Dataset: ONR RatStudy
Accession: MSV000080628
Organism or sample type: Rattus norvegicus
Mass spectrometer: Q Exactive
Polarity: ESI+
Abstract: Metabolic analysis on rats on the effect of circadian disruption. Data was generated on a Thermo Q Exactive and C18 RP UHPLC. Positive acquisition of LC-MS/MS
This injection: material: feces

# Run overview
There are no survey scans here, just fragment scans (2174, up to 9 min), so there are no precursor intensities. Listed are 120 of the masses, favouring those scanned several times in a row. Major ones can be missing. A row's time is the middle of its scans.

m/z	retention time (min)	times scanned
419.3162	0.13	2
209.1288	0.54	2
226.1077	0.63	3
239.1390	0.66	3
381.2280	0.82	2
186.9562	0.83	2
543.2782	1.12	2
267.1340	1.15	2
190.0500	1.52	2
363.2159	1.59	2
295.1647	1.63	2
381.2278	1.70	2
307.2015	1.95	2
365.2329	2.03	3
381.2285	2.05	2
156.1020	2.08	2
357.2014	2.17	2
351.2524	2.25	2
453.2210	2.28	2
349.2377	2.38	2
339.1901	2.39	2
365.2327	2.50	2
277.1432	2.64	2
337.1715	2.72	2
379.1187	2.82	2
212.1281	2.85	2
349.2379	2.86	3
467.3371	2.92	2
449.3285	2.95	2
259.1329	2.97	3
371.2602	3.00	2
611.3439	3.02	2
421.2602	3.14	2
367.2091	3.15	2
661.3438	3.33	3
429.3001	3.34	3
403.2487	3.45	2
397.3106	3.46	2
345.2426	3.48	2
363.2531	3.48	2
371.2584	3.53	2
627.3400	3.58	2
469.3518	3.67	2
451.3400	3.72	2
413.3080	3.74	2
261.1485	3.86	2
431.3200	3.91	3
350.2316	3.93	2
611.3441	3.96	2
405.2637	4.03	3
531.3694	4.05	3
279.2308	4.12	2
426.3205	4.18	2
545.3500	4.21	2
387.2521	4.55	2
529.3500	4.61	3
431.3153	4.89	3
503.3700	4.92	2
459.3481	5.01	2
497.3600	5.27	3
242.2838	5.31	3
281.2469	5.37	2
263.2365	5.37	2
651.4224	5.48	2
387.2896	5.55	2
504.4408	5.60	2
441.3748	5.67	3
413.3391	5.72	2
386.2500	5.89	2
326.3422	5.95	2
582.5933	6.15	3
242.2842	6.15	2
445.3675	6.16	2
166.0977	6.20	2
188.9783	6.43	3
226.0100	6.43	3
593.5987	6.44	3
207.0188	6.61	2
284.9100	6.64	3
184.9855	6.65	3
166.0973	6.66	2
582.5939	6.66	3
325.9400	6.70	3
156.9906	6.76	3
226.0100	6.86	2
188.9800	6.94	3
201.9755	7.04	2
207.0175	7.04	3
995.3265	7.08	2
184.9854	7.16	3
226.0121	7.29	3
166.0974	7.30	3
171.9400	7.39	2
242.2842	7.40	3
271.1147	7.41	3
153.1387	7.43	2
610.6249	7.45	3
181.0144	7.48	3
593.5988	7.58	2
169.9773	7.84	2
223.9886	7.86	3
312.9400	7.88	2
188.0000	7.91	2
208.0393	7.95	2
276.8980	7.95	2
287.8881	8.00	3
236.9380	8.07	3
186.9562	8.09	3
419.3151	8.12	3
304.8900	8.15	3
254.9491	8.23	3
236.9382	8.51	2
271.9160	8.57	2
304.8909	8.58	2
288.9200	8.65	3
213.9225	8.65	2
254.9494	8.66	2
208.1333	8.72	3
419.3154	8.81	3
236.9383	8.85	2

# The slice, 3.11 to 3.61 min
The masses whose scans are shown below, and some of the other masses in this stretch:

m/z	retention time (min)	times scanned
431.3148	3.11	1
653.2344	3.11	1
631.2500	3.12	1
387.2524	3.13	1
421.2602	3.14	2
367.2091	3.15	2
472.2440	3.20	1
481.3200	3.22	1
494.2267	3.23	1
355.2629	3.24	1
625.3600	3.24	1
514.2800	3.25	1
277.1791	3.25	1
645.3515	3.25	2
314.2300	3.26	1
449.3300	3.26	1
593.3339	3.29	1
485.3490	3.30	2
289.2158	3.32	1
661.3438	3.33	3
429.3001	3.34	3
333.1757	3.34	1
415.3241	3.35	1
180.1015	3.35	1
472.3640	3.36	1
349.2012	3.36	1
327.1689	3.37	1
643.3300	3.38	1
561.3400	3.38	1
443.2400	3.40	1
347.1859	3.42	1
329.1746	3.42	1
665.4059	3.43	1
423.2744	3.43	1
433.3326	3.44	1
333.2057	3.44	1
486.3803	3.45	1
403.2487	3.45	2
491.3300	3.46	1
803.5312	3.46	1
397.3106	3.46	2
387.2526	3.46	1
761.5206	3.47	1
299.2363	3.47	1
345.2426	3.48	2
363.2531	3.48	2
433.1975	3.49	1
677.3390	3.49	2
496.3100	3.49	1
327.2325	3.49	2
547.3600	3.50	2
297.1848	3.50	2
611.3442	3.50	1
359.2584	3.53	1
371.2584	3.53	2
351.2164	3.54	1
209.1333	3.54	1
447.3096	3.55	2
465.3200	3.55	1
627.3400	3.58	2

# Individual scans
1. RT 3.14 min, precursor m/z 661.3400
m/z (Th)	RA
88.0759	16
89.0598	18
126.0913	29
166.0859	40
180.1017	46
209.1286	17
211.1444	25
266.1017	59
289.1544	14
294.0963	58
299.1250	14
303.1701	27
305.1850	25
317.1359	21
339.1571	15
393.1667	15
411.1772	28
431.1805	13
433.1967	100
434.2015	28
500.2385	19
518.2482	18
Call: Tentative composition C33H49N4O10+.
Annotated peaks: 88.0759 C4H10NO+ | 89.0598 C4H9O2+ | 126.0913 C7H12NO+ | 166.0859 C9H12NO2+ | 180.1017 C10H14NO2+ | 209.1286 C11H17N2O2+ | 211.1444 C11H19N2O2+ | 266.1017 C13H16NO5+ | 289.1544 C16H21N2O3+ | 294.0963 C14H16NO6+ | 299.1250 C13H19N2O6+ | 303.1701 C17H23N2O3+ | 305.1850 C17H25N2O3+ | 500.2385 C26H34N3O7+ (loss of C7H15NO3) | 518.2482 C26H36N3O8+ (loss of C7H13NO2)

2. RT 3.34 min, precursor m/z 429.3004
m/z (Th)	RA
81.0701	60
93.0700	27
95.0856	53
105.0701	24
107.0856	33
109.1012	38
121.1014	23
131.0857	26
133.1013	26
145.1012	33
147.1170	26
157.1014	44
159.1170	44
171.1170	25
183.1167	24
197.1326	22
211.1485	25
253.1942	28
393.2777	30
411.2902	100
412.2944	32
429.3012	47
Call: Level 3: related to the [M+H-H2O]+ ion of Gitoxigenin, CC12CCC(O)CC1CCC1C2CCC2(C)C(C3=CC(=O)OC3)C(O)CC12O, with +C4H8 (+56.0626 Da). Ion formula C27H41O4+. The link is tentative.
Annotated peaks: 81.0701 C6H9+ | 93.0700 C7H9+ | 95.0856 C7H11+ | 105.0701 C8H9+ | 107.0856 C8H11+ | 109.1012 C8H13+ | 131.0857 C10H11+ | 145.1012 C11H13+ | 147.1170 C11H15+ | 157.1014 C12H13+ | 159.1170 C12H15+ | 171.1170 C13H15+ | 183.1167 C14H15+ | 197.1326 C15H17+ | 211.1485 C16H19+ | 253.1942 C19H25+ (loss of C8H16O4) | 393.2777 C27H37O2+ (loss of 2 H2O) | 411.2902 C27H39O3+ (loss of H2O) | 429.3012 C27H41O4+ (precursor)

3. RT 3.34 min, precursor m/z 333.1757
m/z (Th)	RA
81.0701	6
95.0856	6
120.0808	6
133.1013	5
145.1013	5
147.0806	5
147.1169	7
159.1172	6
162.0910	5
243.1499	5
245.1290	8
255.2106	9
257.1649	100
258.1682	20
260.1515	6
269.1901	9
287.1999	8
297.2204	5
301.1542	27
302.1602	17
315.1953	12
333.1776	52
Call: By mass alone: 159.1172 C12H15+, 145.1013 C11H13+, 120.0808 C8H10N+, 95.0856 C7H11+, 81.0701 C6H9+.

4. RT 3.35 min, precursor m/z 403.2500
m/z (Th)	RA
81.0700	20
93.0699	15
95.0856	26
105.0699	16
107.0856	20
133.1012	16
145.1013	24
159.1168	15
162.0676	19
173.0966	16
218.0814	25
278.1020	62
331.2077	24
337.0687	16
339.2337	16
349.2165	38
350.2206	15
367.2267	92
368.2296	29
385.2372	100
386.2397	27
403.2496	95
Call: Composition C24H35O5+; not identified further.
Annotated peaks: 81.0700 C6H9+ | 93.0699 C7H9+ | 95.0856 C7H11+ | 105.0699 C8H9+ | 107.0856 C8H11+ | 145.1013 C11H13+ | 159.1168 C12H15+ | 173.0966 C12H13O+ | 331.2077 C24H27O+ | 339.2337 C23H31O2+ (loss of CH2O2 + H2O) | 349.2165 C24H29O2+ (loss of 3 H2O) | 367.2267 C24H31O3+ (loss of 2 H2O) | 385.2372 C24H33O4+ (loss of H2O) | 403.2496 C24H35O5+ (precursor)

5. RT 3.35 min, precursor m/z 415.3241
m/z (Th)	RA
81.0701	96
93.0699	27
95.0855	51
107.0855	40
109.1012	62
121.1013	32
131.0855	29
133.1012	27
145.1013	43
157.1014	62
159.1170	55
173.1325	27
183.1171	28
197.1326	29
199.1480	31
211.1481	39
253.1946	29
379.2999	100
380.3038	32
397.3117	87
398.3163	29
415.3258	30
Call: Composition C27H43O3+; not identified further. Class: Steroids and steroid derivatives.
Annotated peaks: 81.0701 C6H9+ | 93.0699 C7H9+ | 95.0855 C7H11+ | 107.0855 C8H11+ | 109.1012 C8H13+ | 131.0855 C10H11+ | 145.1013 C11H13+ | 157.1014 C12H13+ | 159.1170 C12H15+ | 173.1325 C13H17+ | 183.1171 C14H15+ | 197.1326 C15H17+ | 199.1480 C15H19+ | 211.1481 C16H19+ | 253.1946 C19H25+ (loss of C8H18O3) | 379.2999 C27H39O+ (loss of 2 H2O) | 397.3117 C27H41O2+ (loss of H2O) | 415.3258 C27H43O3+ (precursor)

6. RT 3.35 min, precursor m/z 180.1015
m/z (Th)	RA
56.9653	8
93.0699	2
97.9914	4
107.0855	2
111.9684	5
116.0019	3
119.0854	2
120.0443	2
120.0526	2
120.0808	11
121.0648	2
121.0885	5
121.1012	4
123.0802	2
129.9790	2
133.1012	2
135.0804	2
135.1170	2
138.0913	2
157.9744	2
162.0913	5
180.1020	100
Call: Likely formula C10H13NO2 ([M+H]+, ion C10H14NO2+).
Annotated peaks: 93.0699 C7H9+ (loss of C3H5NO2) | 107.0855 C8H11+ (loss of C2H3NO2) | 119.0854 C9H11+ (loss of CH3NO2) | 120.0443 C7H6NO+ (loss of C3H8O) | 120.0808 C8H10N+ (loss of C2H4O2) | 121.0648 C8H9O+ (loss of C2H5NO) | 123.0802 C8H11O+ (loss of C2H3NO) | 135.0804 C9H11O+ (loss of CH3NO) | 138.0913 C8H12NO+ (loss of C2H2O) | 162.0913 C10H12NO+ (loss of H2O) | 180.1020 C10H14NO2+ (precursor)

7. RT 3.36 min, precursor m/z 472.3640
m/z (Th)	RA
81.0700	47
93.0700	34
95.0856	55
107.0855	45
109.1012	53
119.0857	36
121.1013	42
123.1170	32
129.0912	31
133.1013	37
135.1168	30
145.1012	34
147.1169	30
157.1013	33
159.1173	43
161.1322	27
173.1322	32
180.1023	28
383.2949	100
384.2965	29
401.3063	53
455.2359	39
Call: Tentative composition C26H50NO6+.
Annotated peaks: 81.0700 C6H9+ | 93.0700 C7H9+ | 95.0856 C7H11+ | 107.0855 C8H11+ | 109.1012 C8H13+ | 119.0857 C9H11+ | 123.1170 C9H15+ | 129.0912 C7H13O2+ | 135.1168 C10H15+ | 145.1012 C11H13+ | 147.1169 C11H15+ | 157.1013 C12H13+ | 159.1173 C12H15+ | 161.1322 C12H17+ | 173.1322 C13H17+ | 180.1023 C10H14NO2+ | 383.2949 C26H39O2+ | 401.3063 C26H41O3+

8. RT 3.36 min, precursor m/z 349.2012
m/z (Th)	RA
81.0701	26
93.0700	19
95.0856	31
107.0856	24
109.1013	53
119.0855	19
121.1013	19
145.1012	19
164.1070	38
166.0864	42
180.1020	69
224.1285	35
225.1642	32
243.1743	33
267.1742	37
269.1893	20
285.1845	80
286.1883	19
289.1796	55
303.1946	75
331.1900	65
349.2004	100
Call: Likely formula C20H28O5 ([M+H]+, ion C20H29O5+).
Annotated peaks: 81.0701 C6H9+ | 93.0700 C7H9+ | 95.0856 C7H11+ | 107.0856 C8H11+ | 109.1013 C8H13+ | 119.0855 C9H11+ | 145.1012 C11H13+ | 225.1642 C17H21+ (loss of C3H8O5) | 243.1743 C17H23O+ (loss of C3H6O4) | 267.1742 C19H23O+ | 269.1893 C19H25O+ (loss of CH4O4) | 285.1845 C19H25O2+ (loss of CH2O2 + H2O) | 289.1796 C18H25O3+ (loss of C2H4O2) | 303.1946 C19H27O3+ (loss of CH2O2) | 331.1900 C20H27O4+ (loss of H2O) | 349.2004 C20H29O5+ (precursor)

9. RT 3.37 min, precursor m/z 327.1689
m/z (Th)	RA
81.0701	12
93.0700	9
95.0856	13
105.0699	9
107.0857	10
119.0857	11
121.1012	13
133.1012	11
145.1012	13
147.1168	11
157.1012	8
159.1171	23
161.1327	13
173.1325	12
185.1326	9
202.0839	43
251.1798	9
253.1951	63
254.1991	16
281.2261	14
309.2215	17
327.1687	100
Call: By mass alone: 173.1325 C13H17+, 161.1327 C12H17+, 159.1171 C12H15+, 157.1012 C12H13+, 147.1168 C11H15+, 145.1012 C11H13+, 119.0857 C9H11+, 107.0857 C8H11+, 105.0699 C8H9+, 95.0856 C7H11+, 93.0700 C7H9+, 81.0701 C6H9+.

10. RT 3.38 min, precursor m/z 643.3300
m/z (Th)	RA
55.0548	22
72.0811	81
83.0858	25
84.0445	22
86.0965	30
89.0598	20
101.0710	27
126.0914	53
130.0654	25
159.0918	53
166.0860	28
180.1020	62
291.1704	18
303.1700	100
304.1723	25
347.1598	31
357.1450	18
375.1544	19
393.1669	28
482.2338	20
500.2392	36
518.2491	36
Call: Tentative composition C33H47N4O9+. A better scan would help confirm this.
Annotated peaks: 55.0548 C4H7+ | 72.0811 C4H10N+ | 83.0858 C6H11+ | 84.0445 C4H6NO+ | 86.0965 C5H12N+ | 101.0710 C4H9N2O+ | 126.0914 C7H12NO+ | 130.0654 C9H8N+ | 159.0918 C10H11N2+ | 166.0860 C9H12NO2+ | 180.1020 C10H14NO2+ | 291.1704 C16H23N2O3+ | 303.1700 C17H23N2O3+ | 347.1598 C18H23N2O5+ | 357.1450 C19H21N2O5+ | 375.1544 C19H23N2O6+ | 482.2338 C31H32NO4+ | 500.2392 C26H34N3O7+ (loss of C7H13NO2) | 518.2491 C26H36N3O8+ (loss of C7H11NO)

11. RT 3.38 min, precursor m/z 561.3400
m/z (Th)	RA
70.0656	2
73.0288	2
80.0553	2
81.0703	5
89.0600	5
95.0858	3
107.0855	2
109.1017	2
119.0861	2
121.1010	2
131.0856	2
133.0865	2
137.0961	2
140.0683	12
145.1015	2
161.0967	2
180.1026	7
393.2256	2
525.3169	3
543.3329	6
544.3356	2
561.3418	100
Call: Losses from the precursor: H2O to 543.3329, 2 H2O to 525.3169. By mass alone: 145.1015 C11H13+, 131.0856 C10H11+, 119.0861 C9H11+, 109.1017 C8H13+, 107.0855 C8H11+, 95.0858 C7H11+, 89.0600 C4H9O2+, 81.0703 C6H9+, 73.0288 C3H5O2+, 70.0656 C4H8N+.

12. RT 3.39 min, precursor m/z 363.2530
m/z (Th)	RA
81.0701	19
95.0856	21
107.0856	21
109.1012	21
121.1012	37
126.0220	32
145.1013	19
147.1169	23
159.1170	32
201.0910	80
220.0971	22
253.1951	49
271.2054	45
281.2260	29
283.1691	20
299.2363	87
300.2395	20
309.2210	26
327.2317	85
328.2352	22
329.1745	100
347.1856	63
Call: Likely formula C22H34O4 ([M+H]+, ion C22H35O4+). Class: Steroids and steroid derivatives.
Annotated peaks: 81.0701 C6H9+ | 95.0856 C7H11+ | 107.0856 C8H11+ | 109.1012 C8H13+ | 145.1013 C11H13+ | 147.1169 C11H15+ | 159.1170 C12H15+ | 253.1951 C19H25+ | 271.2054 C19H27O+ (loss of C3H8O3) | 281.2260 C21H29+ | 283.1691 C19H23O2+ | 299.2363 C21H31O+ (loss of CH2O2 + H2O) | 309.2210 C22H29O+ (loss of 3 H2O) | 327.2317 C22H31O2+ (loss of 2 H2O)
Structure candidates for C22H34O4 [M+H]+, most likely first: CC(C(=O)O)C1CCC2C3CCC4CC(O)CCC4(C)C3C(=O)CC12C 20% | CC1CCC2C3CCC(C(C)C(=O)O)C3(C)CC(=O)C23CCCC(C1)O3 7% | CC1C(=O)OC2CC3C4CCC5CC(O)C(O)CC5(C)C4CCC3(C)C21 6% | other 67%

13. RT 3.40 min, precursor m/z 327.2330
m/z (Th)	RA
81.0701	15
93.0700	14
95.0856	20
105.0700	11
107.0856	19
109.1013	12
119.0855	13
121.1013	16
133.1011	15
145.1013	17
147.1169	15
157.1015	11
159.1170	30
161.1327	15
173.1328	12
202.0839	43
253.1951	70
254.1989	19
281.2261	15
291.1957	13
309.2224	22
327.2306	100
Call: Comes out with scan 12, and together they fit one molecule, C22H34O4, as [M+H]+ there and [M+H-2H2O]+ here. That would make the ion C22H31O2+.
Annotated peaks: 81.0701 C6H9+ | 93.0700 C7H9+ | 95.0856 C7H11+ | 105.0700 C8H9+ | 107.0856 C8H11+ | 109.1013 C8H13+ | 119.0855 C9H11+ | 145.1013 C11H13+ (loss of C11H18O2) | 147.1169 C11H15+ (loss of C11H16O2) | 157.1015 C12H13+ (loss of C10H18O2) | 159.1170 C12H15+ (loss of C10H16O2) | 161.1327 C12H17+ (loss of C10H14O2) | 173.1328 C13H17+ (loss of C9H14O2) | 253.1951 C19H25+ (loss of C3H6O2) | 281.2261 C21H29+ (loss of CH2O2) | 309.2224 C22H29O+ (loss of H2O) | 327.2306 C22H31O2+ (precursor)

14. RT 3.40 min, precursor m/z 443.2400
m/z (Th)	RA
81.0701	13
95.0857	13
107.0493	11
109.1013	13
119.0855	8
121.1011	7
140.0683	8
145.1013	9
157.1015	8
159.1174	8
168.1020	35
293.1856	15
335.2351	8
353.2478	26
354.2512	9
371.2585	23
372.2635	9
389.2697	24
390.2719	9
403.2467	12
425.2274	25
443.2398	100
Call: Likely formula C24H36O6 ([M+Na]+, ion C24H36NaO6+).
Annotated peaks: 81.0701 C6H9+ | 95.0857 C7H11+ | 107.0493 C7H7O+ | 109.1013 C8H13+ | 119.0855 C9H11+ | 145.1013 C11H13+ | 157.1015 C12H13+ | 159.1174 C12H15+ | 293.1856 C19H26NaO+ (loss of C5H10O5) | 335.2351 C22H32NaO+ (loss of C2H4O5) | 425.2274 C24H34NaO5+ (loss of H2O) | 443.2398 C24H36NaO6+ (precursor)

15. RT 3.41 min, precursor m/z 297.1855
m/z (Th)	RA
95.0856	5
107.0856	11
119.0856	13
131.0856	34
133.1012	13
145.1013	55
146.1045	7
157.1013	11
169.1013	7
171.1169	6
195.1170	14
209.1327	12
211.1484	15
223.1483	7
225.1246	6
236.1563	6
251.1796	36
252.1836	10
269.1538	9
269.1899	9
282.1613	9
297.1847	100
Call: Composition C20H25O2+; not identified further.
Annotated peaks: 95.0856 C7H11+ | 107.0856 C8H11+ (loss of C12H14O2) | 119.0856 C9H11+ (loss of C11H14O2) | 131.0856 C10H11+ (loss of C10H14O2) | 145.1013 C11H13+ (loss of C9H12O2) | 157.1013 C12H13+ (loss of C8H12O2) | 169.1013 C13H13+ (loss of C7H12O2) | 171.1169 C13H15+ (loss of C7H10O2) | 195.1170 C15H15+ (loss of C5H10O2) | 209.1327 C16H17+ (loss of C4H8O2) | 211.1484 C16H19+ (loss of C4H6O2) | 223.1483 C17H19+ (loss of C3H6O2) | 251.1796 C19H23+ (loss of CH2O2) | 269.1538 C18H21O2+ (loss of C2H4) | 269.1899 C19H25O+ (loss of CO) | 297.1847 C20H25O2+ (precursor)

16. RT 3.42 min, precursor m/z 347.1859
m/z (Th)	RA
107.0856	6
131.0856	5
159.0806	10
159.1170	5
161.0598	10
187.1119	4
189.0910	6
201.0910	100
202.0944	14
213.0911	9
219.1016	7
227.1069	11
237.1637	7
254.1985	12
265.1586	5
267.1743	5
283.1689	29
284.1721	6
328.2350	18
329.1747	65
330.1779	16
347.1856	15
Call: Composition C20H27O5+; not identified further. A better scan would help confirm this.
Annotated peaks: 107.0856 C8H11+ | 131.0856 C10H11+ | 159.0806 C11H11O+ (loss of C9H16O4) | 159.1170 C12H15+ (loss of C8H12O5) | 161.0598 C10H9O2+ (loss of C10H18O3) | 187.1119 C13H15O+ (loss of C7H12O4) | 189.0910 C12H13O2+ (loss of C8H14O3) | 201.0910 C13H13O2+ (loss of C7H14O3) | 213.0911 C14H13O2+ (loss of C6H14O3) | 219.1016 C13H15O3+ (loss of C7H12O2) | 227.1069 C15H15O2+ (loss of C5H12O3) | 237.1637 C18H21+ (loss of C2H6O5) | 265.1586 C19H21O+ | 267.1743 C19H23O+ (loss of CH4O4) | 283.1689 C19H23O2+ (loss of CH2O2 + H2O) | 329.1747 C20H25O4+ (loss of H2O) | 347.1856 C20H27O5+ (precursor)

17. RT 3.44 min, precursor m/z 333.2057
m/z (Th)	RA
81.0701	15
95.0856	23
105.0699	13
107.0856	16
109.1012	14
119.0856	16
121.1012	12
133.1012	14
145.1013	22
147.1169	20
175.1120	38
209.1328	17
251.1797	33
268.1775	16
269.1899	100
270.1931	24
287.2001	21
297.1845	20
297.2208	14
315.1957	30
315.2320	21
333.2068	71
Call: Composition C20H29O4+; not identified further.
Annotated peaks: 81.0701 C6H9+ | 95.0856 C7H11+ | 105.0699 C8H9+ | 107.0856 C8H11+ | 109.1012 C8H13+ | 119.0856 C9H11+ | 145.1013 C11H13+ (loss of C9H16O4) | 147.1169 C11H15+ (loss of C9H14O4) | 175.1120 C12H15O+ (loss of C8H14O3) | 251.1797 C19H23+ | 269.1899 C19H25O+ (loss of CH2O2 + H2O) | 287.2001 C19H27O2+ (loss of CH2O2) | 297.1845 C20H25O2+ (loss of 2 H2O) | 315.1957 C20H27O3+ (loss of H2O) | 333.2068 C20H29O4+ (precursor)

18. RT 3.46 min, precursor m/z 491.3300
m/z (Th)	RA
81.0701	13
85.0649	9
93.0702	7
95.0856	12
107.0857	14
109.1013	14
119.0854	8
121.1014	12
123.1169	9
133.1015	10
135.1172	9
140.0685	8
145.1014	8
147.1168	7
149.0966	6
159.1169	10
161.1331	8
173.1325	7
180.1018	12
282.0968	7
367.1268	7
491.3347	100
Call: Likely formula C27H48O6 ([M+Na]+, ion C27H48NaO6+). This ion alone may not settle the call.
Annotated peaks: 81.0701 C6H9+ | 85.0649 C5H9O+ | 93.0702 C7H9+ | 95.0856 C7H11+ | 107.0857 C8H11+ | 109.1013 C8H13+ | 119.0854 C9H11+ | 123.1169 C9H15+ | 135.1172 C10H15+ | 145.1014 C11H13+ | 147.1168 C11H15+ | 149.0966 C10H13O+ | 159.1169 C12H15+ | 161.1331 C12H17+ | 173.1325 C13H17+ | 491.3347 C27H48NaO6+ (precursor)

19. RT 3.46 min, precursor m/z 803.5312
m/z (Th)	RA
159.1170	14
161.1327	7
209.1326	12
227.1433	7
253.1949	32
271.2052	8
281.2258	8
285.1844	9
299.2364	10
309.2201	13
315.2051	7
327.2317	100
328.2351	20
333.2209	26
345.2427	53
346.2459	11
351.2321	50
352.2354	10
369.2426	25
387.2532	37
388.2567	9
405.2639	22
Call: By mass alone: 161.1327 C12H17+, 159.1170 C12H15+.

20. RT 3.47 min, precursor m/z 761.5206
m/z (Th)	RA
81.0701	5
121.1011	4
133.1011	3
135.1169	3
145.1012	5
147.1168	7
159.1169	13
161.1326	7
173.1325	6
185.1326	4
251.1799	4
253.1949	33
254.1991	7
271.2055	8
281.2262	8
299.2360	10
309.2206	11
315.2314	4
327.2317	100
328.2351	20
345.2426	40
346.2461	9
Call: Tentative composition C44H73O10+.
Annotated peaks: 81.0701 C6H9+ | 145.1012 C11H13+ | 147.1168 C11H15+ | 159.1169 C12H15+ | 161.1326 C12H17+ | 173.1325 C13H17+ | 251.1799 C19H23+ | 253.1949 C19H25+ | 271.2055 C19H27O+ | 281.2262 C21H29+ | 299.2360 C21H31O+ | 309.2206 C22H29O+ | 315.2314 C21H31O2+ | 327.2317 C22H31O2+ | 345.2426 C22H33O3+

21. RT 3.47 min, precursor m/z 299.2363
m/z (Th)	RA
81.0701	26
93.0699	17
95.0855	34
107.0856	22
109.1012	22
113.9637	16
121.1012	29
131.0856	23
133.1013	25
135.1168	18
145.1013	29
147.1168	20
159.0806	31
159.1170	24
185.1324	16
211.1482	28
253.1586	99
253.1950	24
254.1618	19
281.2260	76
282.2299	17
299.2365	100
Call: Composition C21H31O+; not identified further.
Annotated peaks: 81.0701 C6H9+ | 93.0699 C7H9+ | 95.0855 C7H11+ | 107.0856 C8H11+ (loss of C13H20O) | 109.1012 C8H13+ (loss of C13H18O) | 131.0856 C10H11+ (loss of C11H20O) | 135.1168 C10H15+ (loss of C11H16O) | 145.1013 C11H13+ (loss of C10H18O) | 147.1168 C11H15+ (loss of C10H16O) | 159.0806 C11H11O+ (loss of C10H20) | 159.1170 C12H15+ (loss of C9H16O) | 185.1324 C14H17+ (loss of C7H14O) | 211.1482 C16H19+ (loss of C5H12O) | 253.1950 C19H25+ (loss of C2H6O) | 281.2260 C21H29+ (loss of H2O) | 299.2365 C21H31O+ (precursor)

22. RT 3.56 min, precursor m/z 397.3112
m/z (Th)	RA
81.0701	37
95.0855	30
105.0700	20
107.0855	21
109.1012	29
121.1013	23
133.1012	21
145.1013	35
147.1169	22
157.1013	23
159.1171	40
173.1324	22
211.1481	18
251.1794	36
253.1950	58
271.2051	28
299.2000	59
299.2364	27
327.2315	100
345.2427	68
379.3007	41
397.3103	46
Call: Composition C27H41O2+; not identified further.
Annotated peaks: 81.0701 C6H9+ | 95.0855 C7H11+ | 105.0700 C8H9+ | 107.0855 C8H11+ | 109.1012 C8H13+ | 145.1013 C11H13+ | 147.1169 C11H15+ | 157.1013 C12H13+ | 159.1171 C12H15+ | 173.1324 C13H17+ | 211.1481 C16H19+ (loss of C11H22O2) | 251.1794 C19H23+ (loss of C8H18O2) | 253.1950 C19H25+ (loss of C8H16O2) | 271.2051 C19H27O+ (loss of C8H14O) | 299.2000 C20H27O2+ (loss of C7H14) | 299.2364 C21H31O+ (loss of C6H10O) | 327.2315 C22H31O2+ (loss of C5H10) | 379.3007 C27H39O+ (loss of H2O) | 397.3103 C27H41O2+ (precursor)

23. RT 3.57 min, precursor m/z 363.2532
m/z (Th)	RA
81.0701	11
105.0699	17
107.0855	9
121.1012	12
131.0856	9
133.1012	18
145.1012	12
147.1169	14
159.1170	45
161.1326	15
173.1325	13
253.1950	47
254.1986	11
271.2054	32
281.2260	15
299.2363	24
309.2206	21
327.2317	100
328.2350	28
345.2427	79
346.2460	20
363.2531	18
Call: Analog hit: Digitoxigenin | CC12CCC(O)CC1CCC1C2CCC2(C)C(C3=CC(=O)OC3)CCC12O | [M+H]+ | delta -12.0000 | -C. That gives C22H34O4 ([M+H]+). Treat the relationship as a lead only.
Annotated peaks: 81.0701 C6H9+ | 105.0699 C8H9+ | 107.0855 C8H11+ | 131.0856 C10H11+ | 145.1012 C11H13+ | 147.1169 C11H15+ | 159.1170 C12H15+ | 161.1326 C12H17+ | 173.1325 C13H17+ (loss of C9H18O4) | 281.2260 C21H29+ | 309.2206 C22H29O+ (loss of 3 H2O) | 327.2317 C22H31O2+ (loss of 2 H2O) | 345.2427 C22H33O3+ (loss of H2O) | 363.2531 C22H35O4+ (precursor)

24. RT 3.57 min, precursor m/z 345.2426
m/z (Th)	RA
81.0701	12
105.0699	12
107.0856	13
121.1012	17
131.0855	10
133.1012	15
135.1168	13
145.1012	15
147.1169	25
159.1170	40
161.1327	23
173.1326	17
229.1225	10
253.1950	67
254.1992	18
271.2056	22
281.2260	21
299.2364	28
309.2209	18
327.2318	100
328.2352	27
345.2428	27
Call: Elutes with scan 12, and together they fit one molecule, C22H34O4, as [M+H]+ there and [M+H-H2O]+ here. So this ion is probably C22H33O3+.
Annotated peaks: 81.0701 C6H9+ | 105.0699 C8H9+ | 107.0856 C8H11+ | 131.0855 C10H11+ | 135.1168 C10H15+ | 145.1012 C11H13+ | 147.1169 C11H15+ (loss of C11H18O3) | 159.1170 C12H15+ (loss of C10H18O3) | 161.1327 C12H17+ (loss of C10H16O3) | 173.1326 C13H17+ (loss of C9H16O3) | 229.1225 C15H17O2+ (loss of C7H16O) | 253.1950 C19H25+ (loss of C3H8O3) | 271.2056 C19H27O+ (loss of C3H6O2) | 281.2260 C21H29+ (loss of CH2O2 + H2O) | 299.2364 C21H31O+ (loss of CH2O2) | 309.2209 C22H29O+ (loss of 2 H2O) | 327.2318 C22H31O2+ (loss of H2O) | 345.2428 C22H33O3+ (precursor)

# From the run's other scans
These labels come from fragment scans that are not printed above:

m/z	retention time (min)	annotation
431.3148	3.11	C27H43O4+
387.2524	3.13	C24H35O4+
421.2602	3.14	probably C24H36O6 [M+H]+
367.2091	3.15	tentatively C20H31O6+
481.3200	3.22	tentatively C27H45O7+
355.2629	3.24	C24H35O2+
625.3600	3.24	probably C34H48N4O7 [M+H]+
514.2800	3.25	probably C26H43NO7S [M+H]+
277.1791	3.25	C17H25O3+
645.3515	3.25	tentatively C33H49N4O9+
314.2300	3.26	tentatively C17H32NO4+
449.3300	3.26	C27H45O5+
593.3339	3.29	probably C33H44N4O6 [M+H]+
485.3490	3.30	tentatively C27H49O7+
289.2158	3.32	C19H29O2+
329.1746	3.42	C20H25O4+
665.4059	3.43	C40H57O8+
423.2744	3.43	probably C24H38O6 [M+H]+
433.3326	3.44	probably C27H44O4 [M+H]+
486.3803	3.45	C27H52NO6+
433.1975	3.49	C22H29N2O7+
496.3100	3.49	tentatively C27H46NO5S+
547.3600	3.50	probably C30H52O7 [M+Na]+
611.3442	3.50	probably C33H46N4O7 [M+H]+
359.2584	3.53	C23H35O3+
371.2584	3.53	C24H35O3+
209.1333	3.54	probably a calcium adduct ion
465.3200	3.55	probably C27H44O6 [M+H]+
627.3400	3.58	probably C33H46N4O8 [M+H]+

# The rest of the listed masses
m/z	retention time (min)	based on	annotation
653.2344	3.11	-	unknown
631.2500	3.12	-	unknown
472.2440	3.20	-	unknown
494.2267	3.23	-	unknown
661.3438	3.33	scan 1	tentatively C33H49N4O10+
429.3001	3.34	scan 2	C27H41O4+
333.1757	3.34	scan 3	unknown
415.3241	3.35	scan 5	C27H43O3+
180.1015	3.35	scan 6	probably C10H13NO2 [M+H]+
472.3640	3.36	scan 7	tentatively C26H50NO6+
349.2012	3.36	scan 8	probably C20H28O5 [M+H]+
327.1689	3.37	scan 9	unknown
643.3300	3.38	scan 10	tentatively C33H47N4O9+
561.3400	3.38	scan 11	unknown
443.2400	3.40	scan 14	probably C24H36O6 [M+Na]+
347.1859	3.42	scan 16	probably C20H27O5+
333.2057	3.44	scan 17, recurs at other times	C20H29O4+ (perhaps background, or a peak's tail)
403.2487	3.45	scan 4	C24H35O5+
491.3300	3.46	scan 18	probably C27H48O6 [M+Na]+
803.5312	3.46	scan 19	unknown
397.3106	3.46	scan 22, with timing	probably [M+H-2H2O]+ of the molecule that gives 433.3326 (C27H44O4)
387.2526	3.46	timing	probably [M+H-2H2O]+ of the molecule that gives 423.2744 (C24H38O6)
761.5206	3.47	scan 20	tentatively C44H73O10+
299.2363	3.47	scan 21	C21H31O+
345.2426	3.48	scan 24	C22H33O3+
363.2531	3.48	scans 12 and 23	probably C22H34O4 [M+H]+
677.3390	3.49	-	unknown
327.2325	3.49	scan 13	C22H31O2+
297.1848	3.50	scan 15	C20H25O2+
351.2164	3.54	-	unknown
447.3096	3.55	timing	probably [M+H-H2O]+ of the molecule that gives 465.3200 (C27H44O6)

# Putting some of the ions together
- At 3.43 min, 2 masses probably come from one molecule, C24H38O6: 423.2744 [M+H]+ and 387.2526 [M+H-2H2O]+.
- At 3.44 min, 2 masses probably come from one molecule, C27H44O4: 433.3326 [M+H]+ and 397.3106 [M+H-2H2O]+.
- At 3.55 min, 2 masses probably come from one molecule, C27H44O6: 465.3200 [M+H]+ and 447.3096 [M+H-H2O]+.